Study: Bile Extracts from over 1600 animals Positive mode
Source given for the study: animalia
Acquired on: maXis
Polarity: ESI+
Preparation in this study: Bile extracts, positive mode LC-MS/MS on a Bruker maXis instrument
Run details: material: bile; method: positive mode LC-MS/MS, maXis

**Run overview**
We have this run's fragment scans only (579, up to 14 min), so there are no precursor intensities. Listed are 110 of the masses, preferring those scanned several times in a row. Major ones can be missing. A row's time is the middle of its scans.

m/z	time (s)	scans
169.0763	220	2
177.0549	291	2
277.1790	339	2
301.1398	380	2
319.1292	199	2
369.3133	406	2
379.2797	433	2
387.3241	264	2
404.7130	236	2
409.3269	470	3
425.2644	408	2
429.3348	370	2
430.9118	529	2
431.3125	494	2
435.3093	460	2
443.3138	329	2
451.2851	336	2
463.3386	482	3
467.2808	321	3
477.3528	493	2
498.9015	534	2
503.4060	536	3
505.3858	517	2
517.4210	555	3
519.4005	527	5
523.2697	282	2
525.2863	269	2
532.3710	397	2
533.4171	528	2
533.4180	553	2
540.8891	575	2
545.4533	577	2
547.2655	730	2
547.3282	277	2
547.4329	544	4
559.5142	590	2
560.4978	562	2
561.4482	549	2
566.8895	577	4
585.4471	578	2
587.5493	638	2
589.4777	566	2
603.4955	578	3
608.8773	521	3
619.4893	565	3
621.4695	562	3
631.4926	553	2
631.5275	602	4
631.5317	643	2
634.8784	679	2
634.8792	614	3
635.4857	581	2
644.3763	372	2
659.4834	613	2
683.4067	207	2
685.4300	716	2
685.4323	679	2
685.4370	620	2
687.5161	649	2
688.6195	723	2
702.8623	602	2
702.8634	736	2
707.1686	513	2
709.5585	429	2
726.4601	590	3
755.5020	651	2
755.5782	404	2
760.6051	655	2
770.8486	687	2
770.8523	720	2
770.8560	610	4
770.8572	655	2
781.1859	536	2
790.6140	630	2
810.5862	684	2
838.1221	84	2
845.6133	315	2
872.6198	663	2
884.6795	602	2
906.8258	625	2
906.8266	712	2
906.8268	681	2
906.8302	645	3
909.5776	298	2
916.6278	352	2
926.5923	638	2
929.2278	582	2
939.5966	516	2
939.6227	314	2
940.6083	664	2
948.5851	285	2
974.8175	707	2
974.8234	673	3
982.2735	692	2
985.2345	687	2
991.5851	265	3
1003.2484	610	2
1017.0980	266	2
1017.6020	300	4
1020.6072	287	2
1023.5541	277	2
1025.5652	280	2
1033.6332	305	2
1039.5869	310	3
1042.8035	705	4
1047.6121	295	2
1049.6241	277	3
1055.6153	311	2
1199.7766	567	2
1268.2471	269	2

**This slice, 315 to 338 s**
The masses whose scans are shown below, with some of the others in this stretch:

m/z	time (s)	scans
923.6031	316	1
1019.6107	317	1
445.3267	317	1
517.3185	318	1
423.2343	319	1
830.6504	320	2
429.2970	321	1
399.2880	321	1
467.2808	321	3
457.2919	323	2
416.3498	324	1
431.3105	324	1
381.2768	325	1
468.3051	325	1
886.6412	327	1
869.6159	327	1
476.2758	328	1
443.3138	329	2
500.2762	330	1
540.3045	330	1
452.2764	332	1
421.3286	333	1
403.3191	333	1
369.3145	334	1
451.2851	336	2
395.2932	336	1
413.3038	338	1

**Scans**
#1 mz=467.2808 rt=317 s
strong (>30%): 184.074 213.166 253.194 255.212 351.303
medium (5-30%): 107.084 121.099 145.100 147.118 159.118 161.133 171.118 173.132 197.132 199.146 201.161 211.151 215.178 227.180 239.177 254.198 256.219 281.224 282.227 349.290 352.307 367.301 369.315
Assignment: The ion is best explained as C26H43O5S+.
Peak formulas, by exact mass: 107.084: C8H11+; 145.100: C11H13+; 159.118: C12H15+; 161.133: C12H17+; 171.118: C13H15+; 173.132: C13H17+; 197.132: C15H17+; 199.146: C15H19+; 211.151: C13H23S+; 215.178: C16H23+; 227.180: C17H23+; 239.177: C18H23+; 253.194: C19H25+; 281.224: C21H29+; 349.290: C23H41S+; 369.315: C26H41O+ (loss of H2O4S)

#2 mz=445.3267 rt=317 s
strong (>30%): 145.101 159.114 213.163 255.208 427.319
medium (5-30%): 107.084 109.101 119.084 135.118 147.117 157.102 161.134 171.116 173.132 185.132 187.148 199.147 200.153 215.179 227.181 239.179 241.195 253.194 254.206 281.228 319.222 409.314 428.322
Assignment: Likely formula C28H48O6 ([M+H-2H2O]+, ion C28H45O4+). Confidence 0.94. Class: Steroids and steroid derivatives.
Peak formulas, by exact mass: 109.101: C8H13+; 135.118: C10H15+; 145.101: C11H13+; 147.117: C11H15+; 157.102: C12H13+; 161.134: C12H17+; 171.116: C13H15+; 173.132: C13H17+; 185.132: C14H17+; 187.148: C14H19+; 199.147: C15H19+; 213.163: C16H21+; 215.179: C16H23+; 227.181: C17H23+; 239.179: C18H23+; 241.195: C18H25+; 253.194: C19H25+; 255.208: C19H27+; 281.228: C21H29+; 427.319: C28H43O3+ (loss of H2O)

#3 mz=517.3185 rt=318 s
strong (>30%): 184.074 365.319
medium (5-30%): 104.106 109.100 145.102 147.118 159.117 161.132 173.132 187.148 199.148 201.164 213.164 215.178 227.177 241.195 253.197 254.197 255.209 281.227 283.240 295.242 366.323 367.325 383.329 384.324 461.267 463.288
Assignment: Precursor loses 3 H2O to 463.288. Small ions: 161.132 C12H17+, 159.117 C12H15+, 104.106 C5H14NO+. No formula scored well. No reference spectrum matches.

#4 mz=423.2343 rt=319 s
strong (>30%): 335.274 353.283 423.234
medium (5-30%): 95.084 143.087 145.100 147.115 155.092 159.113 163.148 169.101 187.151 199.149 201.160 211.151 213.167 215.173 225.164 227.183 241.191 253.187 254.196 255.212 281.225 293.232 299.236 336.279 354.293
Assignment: Small ions: 169.101 C13H13+. No formula scored well. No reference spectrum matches.

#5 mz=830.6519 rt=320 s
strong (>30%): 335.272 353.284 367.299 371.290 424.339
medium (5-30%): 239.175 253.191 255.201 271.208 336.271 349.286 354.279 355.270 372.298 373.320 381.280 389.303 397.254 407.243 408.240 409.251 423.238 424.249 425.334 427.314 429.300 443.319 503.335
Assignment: No formula scored well. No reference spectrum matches.

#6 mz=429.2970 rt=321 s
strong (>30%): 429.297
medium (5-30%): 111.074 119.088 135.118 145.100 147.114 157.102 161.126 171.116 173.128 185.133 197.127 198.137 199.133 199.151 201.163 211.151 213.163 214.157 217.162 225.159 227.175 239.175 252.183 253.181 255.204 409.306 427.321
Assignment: Composition C27H41O4+; not identified further. This scan alone may not settle the call.

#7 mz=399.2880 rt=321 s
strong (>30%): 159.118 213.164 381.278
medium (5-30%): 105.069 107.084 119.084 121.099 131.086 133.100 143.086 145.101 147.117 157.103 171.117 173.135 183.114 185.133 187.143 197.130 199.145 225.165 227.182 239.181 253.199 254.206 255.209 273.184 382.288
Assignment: [M+H-2H2O]+ of C26H42O5; best candidate, uncertain: CC(CC=CCC(=O)O)C1CCC2C3C(O)CC4CC(O)CCC4(C)C3CC(O)C12C. Confidence 0.63.
Peak formulas, by exact mass: 105.069: C8H9+; 119.084: C9H11+; 131.086: C10H11+; 133.100: C10H13+; 143.086: C11H11+; 145.101: C11H13+; 147.117: C11H15+; 159.118: C12H15+; 171.117: C13H15+; 185.133: C14H17+; 213.164: C16H21+; 225.165: C17H21+; 239.181: C18H23+; 255.209: C19H27+; 273.184: C18H25O2+; 381.278: C26H37O2+ (loss of H2O)
Possible structures for C26H42O5 [M+H-2H2O]+ (probability): CC(CC=CCC(=O)O)C1CCC2C3C(O)CC4CC(O)CCC4(C)C3CC(O)C12C: 0.63; C=CC1(O)CC2CC(O)CCC2(C)C2CC(O)C3(C)C(C(C)CCC(=O)O)CCC3C21: 0.06; not listed: 0.31

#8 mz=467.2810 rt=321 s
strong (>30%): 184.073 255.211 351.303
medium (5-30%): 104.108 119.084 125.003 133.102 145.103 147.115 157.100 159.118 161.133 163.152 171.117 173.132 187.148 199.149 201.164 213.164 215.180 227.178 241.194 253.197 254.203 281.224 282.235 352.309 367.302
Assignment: Small ions: 161.133 C12H17+, 133.102 C10H13+, 104.108 C5H14NO+. No formula scored well. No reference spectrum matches.

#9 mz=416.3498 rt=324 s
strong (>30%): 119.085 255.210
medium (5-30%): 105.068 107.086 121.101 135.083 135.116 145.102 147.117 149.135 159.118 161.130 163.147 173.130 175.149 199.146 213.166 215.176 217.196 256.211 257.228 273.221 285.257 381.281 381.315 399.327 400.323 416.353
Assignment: Composition C27H46NO2+; not identified further. Confidence 1.00.
Peak formulas, by exact mass: 105.068: C8H9+; 107.086: C8H11+; 119.085: C9H11+; 121.101: C9H13+; 135.116: C10H15+; 145.102: C11H13+; 147.117: C11H15+; 159.118: C12H15+; 163.147: C12H19+; 175.149: C13H19+; 199.146: C15H19+; 217.196: C16H25+; 255.210: C19H27+; 257.228: C19H29+; 273.221: C19H29O+; 285.257: C21H33+; 381.315: C27H41O+ (loss of H2O + NH3); 399.327: C27H43O2+ (loss of NH3); 400.323: C26H42NO2+ (loss of CH4); 416.353: precursor

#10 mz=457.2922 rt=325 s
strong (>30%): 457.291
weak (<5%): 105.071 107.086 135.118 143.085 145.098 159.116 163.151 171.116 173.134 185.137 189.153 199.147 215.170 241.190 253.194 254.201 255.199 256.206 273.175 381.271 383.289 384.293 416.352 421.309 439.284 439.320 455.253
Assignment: Precursor loses H2O to 439.284, C2H2O3 to 383.289. Small ions: 143.085 C11H11+, 135.118 C10H15+, 107.086 C8H11+. No formula scored well. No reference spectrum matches.

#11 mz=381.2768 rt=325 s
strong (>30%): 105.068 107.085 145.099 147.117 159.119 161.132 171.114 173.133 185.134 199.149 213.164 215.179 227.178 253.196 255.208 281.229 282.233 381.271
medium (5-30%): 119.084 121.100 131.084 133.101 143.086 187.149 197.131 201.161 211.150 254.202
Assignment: Small ions: 173.133 C13H17+, 147.117 C11H15+, 143.086 C11H11+, 133.101 C10H13+. No formula scored well. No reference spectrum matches.

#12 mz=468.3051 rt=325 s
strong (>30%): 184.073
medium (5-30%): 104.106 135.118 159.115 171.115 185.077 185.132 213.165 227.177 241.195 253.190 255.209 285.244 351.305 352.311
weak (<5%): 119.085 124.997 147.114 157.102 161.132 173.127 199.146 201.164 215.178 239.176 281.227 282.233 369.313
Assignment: LPC 14:0, C22H46NO7P, [M+H]+; lysophosphatidylcholine by its class-specific fragments.
Peak formulas, by exact mass: 104.106: C5H14NO+; 135.118: C10H15+; 157.102: C12H13+; 159.115: C12H15+; 161.132: C12H17+; 171.115: C13H15+; 184.073: C5H15NO4P+; 185.132: C14H17+; 213.165: C16H21+; 227.177: C17H23+; 241.195: C18H25+; 253.190: C12H30O3P+; 255.209: C19H27+; 285.244: C17H33O3+; 351.305: C19H44O3P+

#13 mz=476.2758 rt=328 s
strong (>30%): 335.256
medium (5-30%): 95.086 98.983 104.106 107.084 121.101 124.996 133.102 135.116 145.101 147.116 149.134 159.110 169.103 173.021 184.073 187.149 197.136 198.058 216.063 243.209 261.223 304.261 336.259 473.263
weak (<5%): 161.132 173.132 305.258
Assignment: Composition C23H43NO7P+; not identified further. Confidence 1.00.
Peak formulas, by exact mass: 95.086: C7H11+; 98.983: H4O4P+; 104.106: C5H14NO+; 121.101: C9H13+; 133.102: C10H13+; 135.116: C10H15+; 145.101: C11H13+; 147.116: C11H15+; 161.132: C12H17+; 173.021: C3H10O6P+; 173.132: C13H17+; 184.073: C5H15NO4P+; 187.149: C14H19+; 243.209: C18H27+; 261.223: C18H29O+; 304.261: C20H34NO+; 335.256: C21H35O3+

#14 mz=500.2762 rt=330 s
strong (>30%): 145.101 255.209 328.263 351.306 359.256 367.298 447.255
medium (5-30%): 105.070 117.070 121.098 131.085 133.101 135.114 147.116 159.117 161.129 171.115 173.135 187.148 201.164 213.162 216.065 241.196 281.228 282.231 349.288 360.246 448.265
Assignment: Level 3: LPE 20:5 | C25H42NO7P | [M+H]+. Double-bond position and branching are not determined.
Peak formulas, by exact mass: 105.070: C8H9+; 117.070: C9H9+; 131.085: C10H11+; 133.101: C10H13+; 145.101: C11H13+; 147.116: C11H15+; 159.117: C12H15+; 187.148: C14H19+; 201.164: C15H21+; 213.162: C16H21+; 216.065: C12H10NO3+; 241.196: C18H25+; 255.209: C19H27+; 281.228: C21H29+; 328.263: C22H34NO+; 359.256: C23H35O3+

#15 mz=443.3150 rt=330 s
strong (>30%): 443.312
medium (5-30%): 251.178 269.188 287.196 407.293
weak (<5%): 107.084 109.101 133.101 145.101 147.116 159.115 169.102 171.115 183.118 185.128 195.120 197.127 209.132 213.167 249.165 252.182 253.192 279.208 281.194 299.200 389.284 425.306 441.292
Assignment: Tentative composition C26H44NaO4+. This ion alone may not settle the call. Confidence 0.79.
Peak formulas, by exact mass: 109.101: C8H13+; 133.101: C10H13+; 145.101: C11H13+; 147.116: C11H15+; 169.102: C13H13+; 183.118: C14H15+; 209.132: C16H17+; 269.188: C17H26NaO+; 287.196: C17H28NaO2+; 299.200: C18H28NaO2+; 425.306: C26H42NaO3+ (loss of H2O); 443.312: precursor

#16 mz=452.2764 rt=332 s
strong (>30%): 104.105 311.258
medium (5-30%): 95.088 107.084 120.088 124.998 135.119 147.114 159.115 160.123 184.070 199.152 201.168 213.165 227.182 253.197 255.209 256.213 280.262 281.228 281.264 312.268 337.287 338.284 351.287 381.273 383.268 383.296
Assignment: Composition C21H43NO7P+; not identified further. Confidence 0.99.
Peak formulas, by exact mass: 104.105: C5H14NO+; 107.084: C8H11+; 124.998: C2H6O4P+; 213.165: C16H21+; 253.197: C19H25+; 255.209: C19H27+; 280.262: C18H34NO+; 311.258: C19H35O3+; 337.287: C18H42O3P+; 338.284: C17H41NO3P+

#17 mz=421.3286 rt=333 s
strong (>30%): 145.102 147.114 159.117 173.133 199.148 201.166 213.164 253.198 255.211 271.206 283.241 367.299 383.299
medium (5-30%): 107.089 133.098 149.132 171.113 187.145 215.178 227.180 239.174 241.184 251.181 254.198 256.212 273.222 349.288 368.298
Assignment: Composition C26H45O4+; not identified further. Some main peaks are unassigned, so the spectrum may be mixed.

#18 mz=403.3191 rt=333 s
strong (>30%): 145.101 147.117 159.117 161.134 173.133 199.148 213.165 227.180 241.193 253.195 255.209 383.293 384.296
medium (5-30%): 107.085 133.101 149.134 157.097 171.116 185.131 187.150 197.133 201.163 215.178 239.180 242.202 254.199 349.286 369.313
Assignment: Composition C26H43O3+; not identified further. Confidence 1.00.
Peak formulas, by exact mass: 107.085: C8H11+; 133.101: C10H13+; 145.101: C11H13+; 147.117: C11H15+; 159.117: C12H15+; 171.116: C13H15+; 173.133: C13H17+; 185.131: C14H17+; 187.150: C14H19+; 197.133: C15H17+; 199.148: C15H19+; 201.163: C15H21+; 213.165: C16H21+; 215.178: C16H23+; 227.180: C17H23+; 241.193: C18H25+; 255.209: C19H27+; 349.286: C26H37+ (loss of 3 H2O)

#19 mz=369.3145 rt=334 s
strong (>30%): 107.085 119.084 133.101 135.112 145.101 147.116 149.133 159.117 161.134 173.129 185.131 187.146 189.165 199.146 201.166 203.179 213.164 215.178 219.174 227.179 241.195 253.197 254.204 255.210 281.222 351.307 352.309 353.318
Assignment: Tentative composition C26H41O+. Confidence 0.54.
Peak formulas, by exact mass: 107.085: C8H11+; 119.084: C9H11+; 133.101: C10H13+; 145.101: C11H13+; 147.116: C11H15+; 149.133: C11H17+; 159.117: C12H15+; 185.131: C14H17+; 189.165: C14H21+; 203.179: C15H23+; 213.164: C16H21+; 215.178: C16H23+; 219.174: C15H23O+; 227.179: C17H23+; 241.195: C18H25+; 253.197: C19H25+; 255.210: C19H27+; 351.307: C26H39+ (loss of H2O)

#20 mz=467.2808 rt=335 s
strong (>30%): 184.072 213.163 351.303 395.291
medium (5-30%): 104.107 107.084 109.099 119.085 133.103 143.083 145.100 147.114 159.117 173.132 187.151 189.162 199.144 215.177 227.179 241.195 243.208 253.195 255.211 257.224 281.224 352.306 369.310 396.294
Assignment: Small ions: 159.117 C12H15+, 104.107 C5H14NO+. No formula scored well. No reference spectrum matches.

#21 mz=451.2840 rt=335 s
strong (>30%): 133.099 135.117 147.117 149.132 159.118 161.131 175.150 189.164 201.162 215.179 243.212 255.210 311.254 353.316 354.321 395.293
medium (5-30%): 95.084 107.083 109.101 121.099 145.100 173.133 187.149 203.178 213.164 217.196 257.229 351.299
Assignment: Tentative composition C27H40NaO4+. This ion alone may not settle the call. Confidence 0.86.
Peak formulas, by exact mass: 109.101: C8H13+; 135.117: C10H15+; 145.100: C11H13+; 147.117: C11H15+; 149.132: C11H17+; 159.118: C12H15+; 173.133: C13H17+; 187.149: C14H19+; 189.164: C14H21+; 213.164: C16H21+; 215.179: C16H23+; 217.196: C16H25+; 243.212: C18H27+

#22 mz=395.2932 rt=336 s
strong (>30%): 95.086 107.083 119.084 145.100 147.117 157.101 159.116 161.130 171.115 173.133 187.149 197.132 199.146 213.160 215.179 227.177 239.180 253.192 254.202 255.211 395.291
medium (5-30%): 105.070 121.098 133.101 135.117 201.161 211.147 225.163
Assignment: Composition C27H39O2+; not identified further. Confidence 1.00.
Peak formulas, by exact mass: 95.086: C7H11+; 105.070: C8H9+; 119.084: C9H11+; 133.101: C10H13+; 135.117: C10H15+; 145.100: C11H13+; 147.117: C11H15+; 157.101: C12H13+; 159.116: C12H15+; 171.115: C13H15+; 173.133: C13H17+; 187.149: C14H19+; 197.132: C15H17+; 199.146: C15H19+; 211.147: C16H19+; 215.179: C16H23+; 225.163: C17H21+; 227.177: C17H23+; 239.180: C18H23+; 253.192: C19H25+; 255.211: C19H27+; 395.291: precursor

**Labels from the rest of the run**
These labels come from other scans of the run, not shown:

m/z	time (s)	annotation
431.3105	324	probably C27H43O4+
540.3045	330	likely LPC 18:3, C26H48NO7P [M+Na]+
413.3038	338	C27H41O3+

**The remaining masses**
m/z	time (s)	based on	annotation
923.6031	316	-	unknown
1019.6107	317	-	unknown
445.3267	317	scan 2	probably C28H48O6 [M+H-2H2O]+
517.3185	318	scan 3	unknown
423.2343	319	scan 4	unknown
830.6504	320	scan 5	unknown
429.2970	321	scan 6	probably C27H41O4+
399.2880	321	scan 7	tentatively CC(CC=CCC(=O)O)C1CCC2C3C(O)CC4CC(O)CCC4(C)C3CC(O)C12C, C26H42O5 [M+H-2H2O]+
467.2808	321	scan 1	C26H43O5S+
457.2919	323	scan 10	unknown
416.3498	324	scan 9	C27H46NO2+
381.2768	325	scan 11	unknown
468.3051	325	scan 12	LPC 14:0, C22H46NO7P [M+H]+
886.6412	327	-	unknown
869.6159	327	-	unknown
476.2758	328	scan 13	C23H43NO7P+
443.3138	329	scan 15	tentatively C26H44NaO4+
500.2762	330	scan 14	LPE 20:5, C25H42NO7P [M+H]+
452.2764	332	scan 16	C21H43NO7P+
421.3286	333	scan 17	probably C26H45O4+ (the spectrum may be mixed)
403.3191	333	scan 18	C26H43O3+
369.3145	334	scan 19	tentatively C26H41O+
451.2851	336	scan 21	tentatively C27H40NaO4+
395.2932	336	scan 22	C27H39O2+